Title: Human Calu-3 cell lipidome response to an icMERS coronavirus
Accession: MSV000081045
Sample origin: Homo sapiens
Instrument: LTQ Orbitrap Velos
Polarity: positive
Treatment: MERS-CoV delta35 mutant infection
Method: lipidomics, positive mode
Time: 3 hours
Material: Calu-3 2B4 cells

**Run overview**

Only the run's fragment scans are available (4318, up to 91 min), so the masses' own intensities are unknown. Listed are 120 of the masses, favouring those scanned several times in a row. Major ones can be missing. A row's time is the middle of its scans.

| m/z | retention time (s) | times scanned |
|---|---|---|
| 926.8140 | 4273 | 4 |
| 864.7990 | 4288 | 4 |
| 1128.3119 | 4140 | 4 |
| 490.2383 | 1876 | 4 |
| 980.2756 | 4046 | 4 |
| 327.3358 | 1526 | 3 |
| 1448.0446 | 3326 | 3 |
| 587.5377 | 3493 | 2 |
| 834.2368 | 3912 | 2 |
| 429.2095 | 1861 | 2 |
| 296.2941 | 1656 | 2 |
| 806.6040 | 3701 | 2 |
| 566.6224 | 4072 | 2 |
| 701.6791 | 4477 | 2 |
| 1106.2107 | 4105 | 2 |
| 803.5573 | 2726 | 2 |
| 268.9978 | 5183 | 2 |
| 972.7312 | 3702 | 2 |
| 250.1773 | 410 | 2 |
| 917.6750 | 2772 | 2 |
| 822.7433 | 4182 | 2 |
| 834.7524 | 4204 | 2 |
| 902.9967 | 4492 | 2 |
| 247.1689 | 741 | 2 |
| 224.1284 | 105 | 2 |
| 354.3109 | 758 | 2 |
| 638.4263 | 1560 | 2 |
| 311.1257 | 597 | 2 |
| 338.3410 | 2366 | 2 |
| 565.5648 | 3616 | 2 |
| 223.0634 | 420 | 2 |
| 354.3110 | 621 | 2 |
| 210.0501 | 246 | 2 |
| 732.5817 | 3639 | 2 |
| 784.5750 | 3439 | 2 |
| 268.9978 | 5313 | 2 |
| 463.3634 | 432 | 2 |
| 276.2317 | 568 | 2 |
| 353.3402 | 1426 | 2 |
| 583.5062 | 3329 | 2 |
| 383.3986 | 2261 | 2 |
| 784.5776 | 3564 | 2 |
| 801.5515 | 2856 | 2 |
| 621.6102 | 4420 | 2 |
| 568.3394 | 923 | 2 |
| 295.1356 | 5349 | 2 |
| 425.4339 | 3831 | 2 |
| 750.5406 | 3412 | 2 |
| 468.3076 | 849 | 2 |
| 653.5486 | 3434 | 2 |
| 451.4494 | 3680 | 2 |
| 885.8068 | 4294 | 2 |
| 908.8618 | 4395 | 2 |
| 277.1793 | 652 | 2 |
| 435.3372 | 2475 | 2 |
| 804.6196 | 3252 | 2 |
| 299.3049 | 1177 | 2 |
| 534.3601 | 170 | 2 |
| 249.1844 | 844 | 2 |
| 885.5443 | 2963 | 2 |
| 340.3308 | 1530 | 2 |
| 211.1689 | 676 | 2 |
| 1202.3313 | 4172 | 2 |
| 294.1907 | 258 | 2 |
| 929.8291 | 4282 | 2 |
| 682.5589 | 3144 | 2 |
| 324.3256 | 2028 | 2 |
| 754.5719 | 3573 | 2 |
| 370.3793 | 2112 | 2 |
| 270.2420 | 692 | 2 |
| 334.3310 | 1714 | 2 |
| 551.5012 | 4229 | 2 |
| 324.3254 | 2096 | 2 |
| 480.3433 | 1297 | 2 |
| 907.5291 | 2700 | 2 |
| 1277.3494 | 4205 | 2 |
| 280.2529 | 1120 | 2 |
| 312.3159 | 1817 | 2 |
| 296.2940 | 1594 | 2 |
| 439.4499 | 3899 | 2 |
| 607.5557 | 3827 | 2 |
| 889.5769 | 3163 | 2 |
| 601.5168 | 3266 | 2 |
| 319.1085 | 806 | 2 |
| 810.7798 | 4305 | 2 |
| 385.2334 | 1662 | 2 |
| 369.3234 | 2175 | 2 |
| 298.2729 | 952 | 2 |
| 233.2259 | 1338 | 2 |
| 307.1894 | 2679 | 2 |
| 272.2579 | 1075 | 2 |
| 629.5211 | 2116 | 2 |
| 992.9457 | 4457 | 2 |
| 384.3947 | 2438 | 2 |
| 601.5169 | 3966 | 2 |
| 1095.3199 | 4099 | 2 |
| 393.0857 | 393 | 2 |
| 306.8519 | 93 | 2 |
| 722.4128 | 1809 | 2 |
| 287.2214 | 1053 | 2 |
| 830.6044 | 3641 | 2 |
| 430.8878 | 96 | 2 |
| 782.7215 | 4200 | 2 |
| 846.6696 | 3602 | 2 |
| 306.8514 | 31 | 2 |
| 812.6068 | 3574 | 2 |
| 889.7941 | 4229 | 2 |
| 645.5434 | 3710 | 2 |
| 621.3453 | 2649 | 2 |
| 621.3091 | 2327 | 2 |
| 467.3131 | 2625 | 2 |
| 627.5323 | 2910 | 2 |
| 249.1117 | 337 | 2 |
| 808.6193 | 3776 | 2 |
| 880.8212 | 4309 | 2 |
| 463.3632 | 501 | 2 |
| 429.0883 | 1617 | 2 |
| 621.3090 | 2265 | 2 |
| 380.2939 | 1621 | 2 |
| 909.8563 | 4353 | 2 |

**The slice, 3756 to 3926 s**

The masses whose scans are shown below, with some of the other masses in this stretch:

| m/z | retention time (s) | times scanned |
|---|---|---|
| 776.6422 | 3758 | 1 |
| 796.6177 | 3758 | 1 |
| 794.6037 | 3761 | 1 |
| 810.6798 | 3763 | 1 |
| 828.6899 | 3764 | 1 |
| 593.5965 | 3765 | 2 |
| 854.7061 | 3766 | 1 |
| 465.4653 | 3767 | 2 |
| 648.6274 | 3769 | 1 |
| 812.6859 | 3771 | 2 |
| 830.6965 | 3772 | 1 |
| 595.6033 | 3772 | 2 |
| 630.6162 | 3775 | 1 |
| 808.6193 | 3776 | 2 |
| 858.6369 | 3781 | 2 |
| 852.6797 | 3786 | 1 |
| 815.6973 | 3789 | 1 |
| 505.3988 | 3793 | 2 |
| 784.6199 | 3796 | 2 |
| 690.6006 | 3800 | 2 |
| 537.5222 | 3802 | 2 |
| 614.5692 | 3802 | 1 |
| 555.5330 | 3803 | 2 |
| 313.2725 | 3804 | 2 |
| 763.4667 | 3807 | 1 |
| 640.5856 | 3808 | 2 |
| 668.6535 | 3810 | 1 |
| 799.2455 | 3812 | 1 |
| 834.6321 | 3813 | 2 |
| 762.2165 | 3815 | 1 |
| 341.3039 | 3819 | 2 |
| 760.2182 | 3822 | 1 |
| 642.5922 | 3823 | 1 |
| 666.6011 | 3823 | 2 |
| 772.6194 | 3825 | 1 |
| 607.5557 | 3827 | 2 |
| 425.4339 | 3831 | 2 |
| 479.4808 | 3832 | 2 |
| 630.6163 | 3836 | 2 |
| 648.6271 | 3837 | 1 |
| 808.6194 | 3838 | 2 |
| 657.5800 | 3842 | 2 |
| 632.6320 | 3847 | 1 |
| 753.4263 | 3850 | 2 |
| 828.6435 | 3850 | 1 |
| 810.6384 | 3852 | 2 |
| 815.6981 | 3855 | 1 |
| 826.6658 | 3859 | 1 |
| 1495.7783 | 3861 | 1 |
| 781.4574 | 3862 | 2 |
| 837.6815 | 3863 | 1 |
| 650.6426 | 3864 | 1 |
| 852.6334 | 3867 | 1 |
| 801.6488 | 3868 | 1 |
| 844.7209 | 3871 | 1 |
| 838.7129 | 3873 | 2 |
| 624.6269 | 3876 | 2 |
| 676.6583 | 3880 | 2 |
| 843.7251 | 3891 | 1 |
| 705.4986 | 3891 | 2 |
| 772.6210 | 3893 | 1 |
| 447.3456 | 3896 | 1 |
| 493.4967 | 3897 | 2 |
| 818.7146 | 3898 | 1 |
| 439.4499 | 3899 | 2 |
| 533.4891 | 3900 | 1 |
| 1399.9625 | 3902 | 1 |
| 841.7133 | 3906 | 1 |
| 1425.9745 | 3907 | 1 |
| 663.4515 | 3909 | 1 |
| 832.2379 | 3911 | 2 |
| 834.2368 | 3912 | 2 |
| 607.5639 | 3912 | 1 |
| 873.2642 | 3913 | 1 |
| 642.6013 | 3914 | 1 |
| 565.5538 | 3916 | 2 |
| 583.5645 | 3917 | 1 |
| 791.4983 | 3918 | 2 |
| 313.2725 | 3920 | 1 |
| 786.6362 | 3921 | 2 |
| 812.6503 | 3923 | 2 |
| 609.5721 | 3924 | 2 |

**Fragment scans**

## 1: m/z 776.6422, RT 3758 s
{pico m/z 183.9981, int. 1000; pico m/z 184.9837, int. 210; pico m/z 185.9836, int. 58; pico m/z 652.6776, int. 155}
Best ion formula, uncertain: C44H89NO7P+. The selected precursor is its M+2 isotope peak.

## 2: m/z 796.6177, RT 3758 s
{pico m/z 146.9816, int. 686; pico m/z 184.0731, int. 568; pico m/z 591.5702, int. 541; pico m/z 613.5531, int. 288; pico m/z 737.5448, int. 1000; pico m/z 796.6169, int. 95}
Best ion formula, uncertain: C44H88NNaO7P+. Likely class: Glycerophospholipids.
Peak assignments: m/z 146.9816 C2H5NaO4P+ | m/z 591.5702 C39H75O3+ | m/z 737.5448 C41H79NaO7P+ (loss of C3H9N) | m/z 796.6169 precursor

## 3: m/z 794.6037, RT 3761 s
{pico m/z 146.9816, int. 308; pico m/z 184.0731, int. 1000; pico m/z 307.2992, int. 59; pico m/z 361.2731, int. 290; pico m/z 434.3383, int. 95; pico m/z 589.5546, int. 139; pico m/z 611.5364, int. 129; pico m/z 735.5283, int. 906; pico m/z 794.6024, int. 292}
Likely the lipid PC O-38:5 (C46H84NO7P, [M+H]+).
Peak assignments: m/z 184.0731 C5H15NO4P+ | m/z 307.2992 C21H39O+ | m/z 361.2731 C23H37O3+ | m/z 434.3383 C23H49NO4P+ | m/z 589.5546 C39H73O3+ | m/z 611.5364 C41H71O3+ (loss of C5H14NO4P) | m/z 735.5283 C43H76O7P+ (loss of C3H9N) | m/z 794.6024 precursor

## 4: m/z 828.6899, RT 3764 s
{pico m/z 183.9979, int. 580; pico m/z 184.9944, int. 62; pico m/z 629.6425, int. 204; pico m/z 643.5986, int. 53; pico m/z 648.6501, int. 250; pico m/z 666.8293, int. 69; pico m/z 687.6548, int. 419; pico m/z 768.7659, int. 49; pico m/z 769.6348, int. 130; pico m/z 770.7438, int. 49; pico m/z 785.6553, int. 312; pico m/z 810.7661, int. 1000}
Best ion formula, uncertain: C48H94NO9+. A better scan would help confirm this. Much of the strong signal is not assigned to this ion.

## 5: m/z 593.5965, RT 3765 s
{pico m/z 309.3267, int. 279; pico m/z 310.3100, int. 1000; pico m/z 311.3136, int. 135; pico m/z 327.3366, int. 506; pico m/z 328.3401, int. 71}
Likely CCCCCCCCCCCCCCCCCC(=O)NCCNC(=O)CCCCCCCCCCCCCCCCC or a close isomer (C38H76N2O2, [M+H]+).
Peak assignments: m/z 309.3267 C20H41N2+ | m/z 310.3100 C20H40NO+ | m/z 327.3366 C20H43N2O+

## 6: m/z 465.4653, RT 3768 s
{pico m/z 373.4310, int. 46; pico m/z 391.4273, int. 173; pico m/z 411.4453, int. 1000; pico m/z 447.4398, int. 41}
Best ion formula, uncertain: C31H61O2+. This ion alone may not settle the call.

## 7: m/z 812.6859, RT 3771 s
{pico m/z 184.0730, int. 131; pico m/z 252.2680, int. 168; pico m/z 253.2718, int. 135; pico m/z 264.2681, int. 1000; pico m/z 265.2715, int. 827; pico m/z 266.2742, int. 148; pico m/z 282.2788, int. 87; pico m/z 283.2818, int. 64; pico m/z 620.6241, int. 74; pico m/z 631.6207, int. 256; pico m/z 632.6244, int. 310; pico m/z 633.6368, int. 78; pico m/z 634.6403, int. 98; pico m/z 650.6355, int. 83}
Best ion formula, uncertain: C48H95NO6P+. This ion alone may not settle the call.
Peak assignments: m/z 184.0730 C5H15NO4P+ | m/z 252.2680 C17H34N+ | m/z 264.2681 C18H34N+ | m/z 282.2788 C18H36NO+

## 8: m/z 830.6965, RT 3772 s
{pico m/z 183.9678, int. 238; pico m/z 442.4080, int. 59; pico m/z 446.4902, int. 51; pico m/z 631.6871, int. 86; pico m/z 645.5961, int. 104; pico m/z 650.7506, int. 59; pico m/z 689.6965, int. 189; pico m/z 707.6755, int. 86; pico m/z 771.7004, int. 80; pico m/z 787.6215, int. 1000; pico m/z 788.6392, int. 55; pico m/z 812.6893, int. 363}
Best ion formula, uncertain: C48H97NO7P+. Much of the strong signal is not assigned to this ion.

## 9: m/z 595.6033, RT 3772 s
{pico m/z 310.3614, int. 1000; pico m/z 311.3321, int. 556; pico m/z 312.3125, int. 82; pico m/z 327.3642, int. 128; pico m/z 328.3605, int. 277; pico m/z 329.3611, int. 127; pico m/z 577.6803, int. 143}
Best ion formula, uncertain: C38H77N2O2+. The selected precursor is its M+2 isotope peak.

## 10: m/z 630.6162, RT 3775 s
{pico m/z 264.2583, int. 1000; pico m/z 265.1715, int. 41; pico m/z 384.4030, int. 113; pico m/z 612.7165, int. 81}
Best ion formula, uncertain: C42H80NO2+. A better scan would help confirm this. Much of the strong signal is not assigned to this ion.

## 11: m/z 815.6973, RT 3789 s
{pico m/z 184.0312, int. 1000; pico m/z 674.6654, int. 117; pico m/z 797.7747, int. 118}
Best ion formula, uncertain: C47H96N2O6P+.

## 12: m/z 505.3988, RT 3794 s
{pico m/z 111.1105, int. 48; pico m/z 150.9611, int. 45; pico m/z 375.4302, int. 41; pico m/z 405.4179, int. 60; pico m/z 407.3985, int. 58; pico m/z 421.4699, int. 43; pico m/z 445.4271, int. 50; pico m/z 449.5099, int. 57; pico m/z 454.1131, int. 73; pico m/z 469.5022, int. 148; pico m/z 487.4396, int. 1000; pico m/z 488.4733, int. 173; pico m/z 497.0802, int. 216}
Best ion formula, uncertain: C30H53N2O4+. A better scan would help confirm this.

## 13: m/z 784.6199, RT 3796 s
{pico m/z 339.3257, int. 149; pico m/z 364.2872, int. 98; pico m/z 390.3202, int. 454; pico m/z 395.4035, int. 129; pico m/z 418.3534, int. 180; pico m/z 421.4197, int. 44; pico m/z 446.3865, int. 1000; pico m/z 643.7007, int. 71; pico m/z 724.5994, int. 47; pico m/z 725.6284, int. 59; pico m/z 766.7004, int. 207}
The ion is C45H87NO7P+. A better scan would help confirm this.
Peak assignments: m/z 339.3257 C22H43O2+ | m/z 724.5994 C43H83NO5P+ (loss of C2H4O2)

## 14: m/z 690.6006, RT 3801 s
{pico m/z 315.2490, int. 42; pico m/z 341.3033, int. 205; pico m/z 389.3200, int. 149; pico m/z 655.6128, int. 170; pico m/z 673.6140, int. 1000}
Likely inorganic or metal-containing ion.

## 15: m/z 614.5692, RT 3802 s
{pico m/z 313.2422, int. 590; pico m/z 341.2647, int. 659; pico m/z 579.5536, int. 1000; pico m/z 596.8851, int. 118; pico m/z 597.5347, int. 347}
The ion is C37H76NO5+. A better scan would help confirm this.

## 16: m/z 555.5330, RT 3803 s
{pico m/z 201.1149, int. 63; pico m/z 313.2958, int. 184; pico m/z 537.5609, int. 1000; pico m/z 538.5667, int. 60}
Best ion formula, uncertain: C35H71O4+. A better scan would help confirm this. Much of the strong signal is not assigned to this ion.

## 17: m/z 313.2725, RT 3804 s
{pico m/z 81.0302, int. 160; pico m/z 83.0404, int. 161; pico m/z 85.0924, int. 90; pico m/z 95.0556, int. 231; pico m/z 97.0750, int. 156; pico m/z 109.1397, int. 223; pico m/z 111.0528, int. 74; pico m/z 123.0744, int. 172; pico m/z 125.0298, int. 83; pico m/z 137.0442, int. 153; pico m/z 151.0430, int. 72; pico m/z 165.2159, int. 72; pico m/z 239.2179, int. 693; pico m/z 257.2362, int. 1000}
The ion is C19H37O3+. A better scan would help confirm this.

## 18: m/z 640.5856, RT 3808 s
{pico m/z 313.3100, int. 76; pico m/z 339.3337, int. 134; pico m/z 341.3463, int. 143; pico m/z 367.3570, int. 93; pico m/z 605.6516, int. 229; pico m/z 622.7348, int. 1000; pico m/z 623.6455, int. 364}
Best ion formula, uncertain: C39H78NO5+. Much of the strong signal is not assigned to this ion.

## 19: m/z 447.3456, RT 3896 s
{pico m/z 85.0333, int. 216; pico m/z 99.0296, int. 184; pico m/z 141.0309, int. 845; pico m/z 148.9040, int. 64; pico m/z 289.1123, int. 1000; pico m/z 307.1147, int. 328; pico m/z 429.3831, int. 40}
Best ion formula, uncertain: C28H47O4+. A better scan would help confirm this. Much of the strong signal is not assigned to this ion.

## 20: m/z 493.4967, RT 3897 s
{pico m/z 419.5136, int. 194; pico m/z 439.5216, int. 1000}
Best ion formula, uncertain: C33H65O2+. A better scan would help confirm this. Much of the strong signal is not assigned to this ion.

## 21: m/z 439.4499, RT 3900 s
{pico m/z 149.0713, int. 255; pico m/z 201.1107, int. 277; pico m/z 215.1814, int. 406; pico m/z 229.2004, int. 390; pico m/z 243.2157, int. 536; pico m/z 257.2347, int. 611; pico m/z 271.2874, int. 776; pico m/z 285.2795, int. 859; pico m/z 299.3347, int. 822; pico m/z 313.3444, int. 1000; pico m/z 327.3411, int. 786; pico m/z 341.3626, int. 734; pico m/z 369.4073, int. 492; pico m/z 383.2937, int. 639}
Best ion formula, uncertain: C29H59O2+. Much of the strong signal is not assigned to this ion.

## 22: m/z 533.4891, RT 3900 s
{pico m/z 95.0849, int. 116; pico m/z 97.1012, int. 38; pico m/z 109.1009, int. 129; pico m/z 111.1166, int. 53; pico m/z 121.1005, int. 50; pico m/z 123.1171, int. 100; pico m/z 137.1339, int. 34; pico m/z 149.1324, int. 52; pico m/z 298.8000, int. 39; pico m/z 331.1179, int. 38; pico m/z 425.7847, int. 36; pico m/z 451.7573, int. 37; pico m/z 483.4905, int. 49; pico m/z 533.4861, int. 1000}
By mass alone: 149.1324 C11H17+, 123.1171 C9H15+, 121.1005 C9H13+, 111.1166 C8H15+, 109.1009 C8H13+, 97.1012 C7H13+, 95.0849 C7H11+. Candidate ion formulas, none certain: C33H66NaO3+ 0.09. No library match.

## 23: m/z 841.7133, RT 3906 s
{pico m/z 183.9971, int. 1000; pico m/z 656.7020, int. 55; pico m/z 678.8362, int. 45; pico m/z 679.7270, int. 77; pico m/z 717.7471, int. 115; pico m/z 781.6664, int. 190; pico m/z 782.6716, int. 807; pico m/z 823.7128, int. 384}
The ion is C49H98N2O6P+. A better scan would help confirm this.

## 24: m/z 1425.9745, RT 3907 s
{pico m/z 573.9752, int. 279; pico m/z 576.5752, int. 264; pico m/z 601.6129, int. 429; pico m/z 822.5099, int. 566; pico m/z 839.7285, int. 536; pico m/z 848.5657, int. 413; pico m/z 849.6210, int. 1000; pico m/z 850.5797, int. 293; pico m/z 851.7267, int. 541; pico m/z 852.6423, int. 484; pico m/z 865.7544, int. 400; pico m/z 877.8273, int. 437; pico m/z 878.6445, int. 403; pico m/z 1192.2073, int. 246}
Best ion formula, uncertain: C79H143O17P2+. This ion alone may not settle the call. Much of the strong signal is not assigned to this ion.

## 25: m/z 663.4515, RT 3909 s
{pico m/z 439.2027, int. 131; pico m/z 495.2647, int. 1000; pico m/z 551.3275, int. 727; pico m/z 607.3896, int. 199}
Likely Tris(2,4-di-tert-butylphenyl)phosphate, CC(C)(C)c1ccc(OP(=O)(Oc2ccc(C(C)(C)C)cc2C(C)(C)C)Oc2ccc(C(C)(C)C)cc2C(C)(C)C)c(C(C)(C)C)c1 or a close isomer (C42H63O4P, [M+H]+).
Peak assignments: m/z 439.2027 C26H32O4P+ | m/z 495.2647 C30H40O4P+ (loss of C12H24) | m/z 551.3275 C34H48O4P+ (loss of C8H16) | m/z 607.3896 C38H56O4P+ (loss of C4H8)
Chance of each structure for C42H63O4P [M+H]+: Tris(2,4-di-tert-butylphenyl)phosphate, CC(C)(C)c1ccc(OP(=O)(Oc2ccc(C(C)(C)C)cc2C(C)(C)C)Oc2ccc(C(C)(C)C)cc2C(C)(C)C)c(C(C)(C)C)c1 (0.40) | tris(3,5-ditert-butylphenyl) phosphate, CC(C)(C)c1cc(OP(=O)(Oc2cc(C(C)(C)C)cc(C(C)(C)C)c2)Oc2cc(C(C)(C)C)cc(C(C)(C)C)c2)cc(C(C)(C)C)c1 (0.04) | something else (0.56)

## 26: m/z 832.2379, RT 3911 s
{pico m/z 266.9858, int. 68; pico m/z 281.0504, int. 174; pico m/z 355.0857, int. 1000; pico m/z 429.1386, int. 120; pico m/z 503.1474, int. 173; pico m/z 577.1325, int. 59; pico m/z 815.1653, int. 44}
Likely siloxane background ion. A better scan would help confirm this.

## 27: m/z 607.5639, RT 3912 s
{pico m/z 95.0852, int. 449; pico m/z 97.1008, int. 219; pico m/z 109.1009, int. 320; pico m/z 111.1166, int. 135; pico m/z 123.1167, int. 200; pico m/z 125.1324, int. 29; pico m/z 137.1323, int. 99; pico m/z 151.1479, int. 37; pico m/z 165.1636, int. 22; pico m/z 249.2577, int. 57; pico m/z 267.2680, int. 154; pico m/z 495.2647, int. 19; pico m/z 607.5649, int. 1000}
The ion is C39H75O4+. Likely class: Glycerolipids.
Peak assignments: m/z 95.0852 C7H11+ | m/z 97.1008 C7H13+ | m/z 109.1009 C8H13+ | m/z 111.1166 C8H15+ | m/z 123.1167 C9H15+ | m/z 125.1324 C9H17+ | m/z 137.1323 C10H17+ | m/z 151.1479 C11H19+ | m/z 165.1636 C12H21+ | m/z 249.2577 C18H33+ | m/z 267.2680 C18H35O+ | m/z 607.5649 precursor

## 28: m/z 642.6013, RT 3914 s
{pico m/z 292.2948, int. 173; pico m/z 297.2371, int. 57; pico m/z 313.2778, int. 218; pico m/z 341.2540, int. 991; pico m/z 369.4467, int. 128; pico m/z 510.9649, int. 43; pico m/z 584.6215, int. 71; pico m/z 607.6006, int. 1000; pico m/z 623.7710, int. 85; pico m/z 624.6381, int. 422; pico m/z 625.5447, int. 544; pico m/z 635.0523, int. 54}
Best ion formula, uncertain: C39H80NO5+.

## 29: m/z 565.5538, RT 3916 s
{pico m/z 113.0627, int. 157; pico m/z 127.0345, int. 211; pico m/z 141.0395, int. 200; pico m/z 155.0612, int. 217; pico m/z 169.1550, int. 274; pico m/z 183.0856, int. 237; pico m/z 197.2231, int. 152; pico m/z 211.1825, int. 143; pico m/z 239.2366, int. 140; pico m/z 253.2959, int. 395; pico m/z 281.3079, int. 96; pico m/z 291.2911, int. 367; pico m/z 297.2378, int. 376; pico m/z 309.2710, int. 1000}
Best ion formula, uncertain: C37H73O3+. This ion alone may not settle the call. Much of the strong signal is not assigned to this ion.

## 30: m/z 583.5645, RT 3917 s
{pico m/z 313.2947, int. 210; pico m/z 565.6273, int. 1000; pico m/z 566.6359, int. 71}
Best ion formula, uncertain: C37H75O4+. A better scan would help confirm this. Much of the strong signal is not assigned to this ion.

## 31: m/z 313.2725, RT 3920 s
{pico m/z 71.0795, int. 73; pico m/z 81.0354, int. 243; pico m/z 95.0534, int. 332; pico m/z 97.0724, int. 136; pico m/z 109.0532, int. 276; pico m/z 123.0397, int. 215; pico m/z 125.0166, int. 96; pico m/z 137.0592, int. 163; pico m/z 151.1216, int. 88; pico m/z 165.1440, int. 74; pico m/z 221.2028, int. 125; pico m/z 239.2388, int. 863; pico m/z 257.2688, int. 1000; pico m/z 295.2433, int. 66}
Best ion formula, uncertain: C19H37O3+. A better scan would help confirm this.

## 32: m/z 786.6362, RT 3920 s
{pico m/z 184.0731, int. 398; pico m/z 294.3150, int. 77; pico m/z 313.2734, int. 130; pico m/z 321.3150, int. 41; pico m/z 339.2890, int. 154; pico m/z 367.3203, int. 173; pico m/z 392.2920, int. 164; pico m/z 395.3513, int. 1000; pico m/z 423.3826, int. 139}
A weak lead: PE O-40:2, C45H88NO7P, [M+H]+.
Peak assignments: m/z 184.0731 C5H15NO4P+ | m/z 294.3150 C20H40N+ | m/z 313.2734 C19H37O3+ | m/z 321.3150 C22H41O+ | m/z 339.2890 C21H39O3+ | m/z 367.3203 C23H43O3+ | m/z 392.2920 C20H43NO4P+ | m/z 395.3513 C25H47O3+ | m/z 423.3826 C27H51O3+

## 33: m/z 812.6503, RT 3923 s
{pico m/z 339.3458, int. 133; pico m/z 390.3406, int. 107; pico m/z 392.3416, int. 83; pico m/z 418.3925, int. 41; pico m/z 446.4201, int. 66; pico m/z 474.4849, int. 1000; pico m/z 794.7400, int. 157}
The ion is C47H91NO7P+. A better scan would help confirm this.

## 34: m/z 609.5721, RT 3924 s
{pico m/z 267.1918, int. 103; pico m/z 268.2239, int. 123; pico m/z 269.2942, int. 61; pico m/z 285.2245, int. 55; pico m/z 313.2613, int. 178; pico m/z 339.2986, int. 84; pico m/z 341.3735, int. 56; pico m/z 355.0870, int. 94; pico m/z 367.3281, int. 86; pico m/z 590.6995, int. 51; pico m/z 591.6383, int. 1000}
Best ion formula, uncertain: C39H75O4+. The selected precursor is its M+2 isotope peak.

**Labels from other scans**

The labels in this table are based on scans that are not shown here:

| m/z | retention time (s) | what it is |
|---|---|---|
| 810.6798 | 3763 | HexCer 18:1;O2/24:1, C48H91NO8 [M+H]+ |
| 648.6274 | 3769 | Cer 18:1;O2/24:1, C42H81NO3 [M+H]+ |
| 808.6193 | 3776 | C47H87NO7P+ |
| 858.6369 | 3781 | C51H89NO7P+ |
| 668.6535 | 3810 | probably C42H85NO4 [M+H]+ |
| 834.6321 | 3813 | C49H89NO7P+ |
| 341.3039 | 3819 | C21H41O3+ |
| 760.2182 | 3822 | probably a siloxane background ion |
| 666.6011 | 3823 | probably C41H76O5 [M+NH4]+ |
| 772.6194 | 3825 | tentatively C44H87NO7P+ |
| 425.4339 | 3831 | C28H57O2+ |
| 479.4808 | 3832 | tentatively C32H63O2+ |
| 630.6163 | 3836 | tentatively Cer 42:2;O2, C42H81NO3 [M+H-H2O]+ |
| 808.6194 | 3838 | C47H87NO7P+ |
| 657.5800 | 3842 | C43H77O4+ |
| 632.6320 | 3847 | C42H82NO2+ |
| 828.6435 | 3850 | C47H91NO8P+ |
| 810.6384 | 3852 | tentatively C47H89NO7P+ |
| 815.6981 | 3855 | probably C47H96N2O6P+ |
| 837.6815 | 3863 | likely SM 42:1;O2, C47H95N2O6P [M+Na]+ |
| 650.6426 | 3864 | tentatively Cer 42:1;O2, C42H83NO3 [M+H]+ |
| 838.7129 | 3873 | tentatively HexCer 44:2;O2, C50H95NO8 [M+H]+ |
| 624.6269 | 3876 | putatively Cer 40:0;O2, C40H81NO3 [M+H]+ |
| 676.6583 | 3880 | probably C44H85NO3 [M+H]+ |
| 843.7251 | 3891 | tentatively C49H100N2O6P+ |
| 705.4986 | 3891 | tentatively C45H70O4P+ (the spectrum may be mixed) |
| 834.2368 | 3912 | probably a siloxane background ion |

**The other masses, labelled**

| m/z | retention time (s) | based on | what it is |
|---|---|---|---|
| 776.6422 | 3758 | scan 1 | perhaps an isotope peak of C44H89NO7P+ |
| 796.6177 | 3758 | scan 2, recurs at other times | tentatively C44H88NNaO7P+ (perhaps background, or a peak's tail) |
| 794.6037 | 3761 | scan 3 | likely PC O-38:5, C46H84NO7P [M+H]+ |
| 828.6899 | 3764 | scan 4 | tentatively C48H94NO9+ (the spectrum may be mixed) |
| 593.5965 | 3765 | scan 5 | likely CCCCCCCCCCCCCCCCCC(=O)NCCNC(=O)CCCCCCCCCCCCCCCCC or an isomer, C38H76N2O2 [M+H]+, usually a lab contaminant |
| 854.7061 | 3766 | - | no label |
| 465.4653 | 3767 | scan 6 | tentatively C31H61O2+ |
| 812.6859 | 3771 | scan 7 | tentatively C48H95NO6P+ |
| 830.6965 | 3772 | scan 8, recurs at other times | tentatively C48H97NO7P+ (the spectrum may be mixed) (perhaps background, or a peak's tail) |
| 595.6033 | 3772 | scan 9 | perhaps an isotope peak of C38H77N2O2+ |
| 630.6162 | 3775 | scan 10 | tentatively C42H80NO2+ (the spectrum may be mixed) |
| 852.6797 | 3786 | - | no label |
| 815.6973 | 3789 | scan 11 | tentatively C47H96N2O6P+ |
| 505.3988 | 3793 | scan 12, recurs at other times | tentatively C30H53N2O4+ (perhaps background, or a peak's tail) |
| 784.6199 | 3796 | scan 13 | probably C45H87NO7P+ |
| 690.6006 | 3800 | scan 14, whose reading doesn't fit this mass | no label |
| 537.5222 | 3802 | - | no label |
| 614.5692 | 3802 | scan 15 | probably C37H76NO5+ |
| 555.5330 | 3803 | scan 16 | tentatively C35H71O4+ (the spectrum may be mixed) |
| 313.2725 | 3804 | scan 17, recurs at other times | probably C19H37O3+ (perhaps background, or a peak's tail) |
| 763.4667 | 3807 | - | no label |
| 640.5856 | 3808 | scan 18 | tentatively C39H78NO5+ (the spectrum may be mixed) |
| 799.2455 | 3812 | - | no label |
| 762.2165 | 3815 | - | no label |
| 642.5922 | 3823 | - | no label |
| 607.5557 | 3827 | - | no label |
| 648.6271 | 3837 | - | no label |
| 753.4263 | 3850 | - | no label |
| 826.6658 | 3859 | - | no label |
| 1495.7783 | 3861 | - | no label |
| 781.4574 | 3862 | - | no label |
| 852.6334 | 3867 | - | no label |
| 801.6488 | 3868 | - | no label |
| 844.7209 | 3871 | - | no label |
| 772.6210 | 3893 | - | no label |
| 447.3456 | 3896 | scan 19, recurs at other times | tentatively C28H47O4+ (the spectrum may be mixed) (perhaps background, or a peak's tail) |
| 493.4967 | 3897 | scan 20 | tentatively C33H65O2+ (the spectrum may be mixed) |
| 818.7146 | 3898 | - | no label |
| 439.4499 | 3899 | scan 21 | tentatively C29H59O2+ (the spectrum may be mixed) |
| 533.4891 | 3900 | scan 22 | no label |
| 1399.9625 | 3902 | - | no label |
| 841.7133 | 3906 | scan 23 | probably C49H98N2O6P+ |
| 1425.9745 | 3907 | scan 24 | tentatively C79H143O17P2+ (the spectrum may be mixed) |
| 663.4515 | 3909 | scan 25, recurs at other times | likely Tris(2,4-di-tert-butylphenyl)phosphate or an isomer, C42H63O4P [M+H]+, usually a lab contaminant (perhaps background, or a peak's tail) |
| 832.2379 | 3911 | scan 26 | probably a siloxane background ion |
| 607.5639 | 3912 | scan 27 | C39H75O4+ |
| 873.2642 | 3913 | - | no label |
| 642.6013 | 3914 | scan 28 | tentatively C39H80NO5+ |
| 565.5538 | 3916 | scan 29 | tentatively C37H73O3+ (the spectrum may be mixed) |
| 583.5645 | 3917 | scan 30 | tentatively C37H75O4+ (the spectrum may be mixed) |
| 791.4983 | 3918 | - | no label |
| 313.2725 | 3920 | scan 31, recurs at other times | tentatively C19H37O3+ (perhaps background, or a peak's tail) |
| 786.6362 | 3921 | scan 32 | tentatively PE O-40:2, C45H88NO7P [M+H]+ |
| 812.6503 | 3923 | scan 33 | probably C47H91NO7P+ |
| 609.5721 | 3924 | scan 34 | perhaps an isotope peak of C39H75O4+ |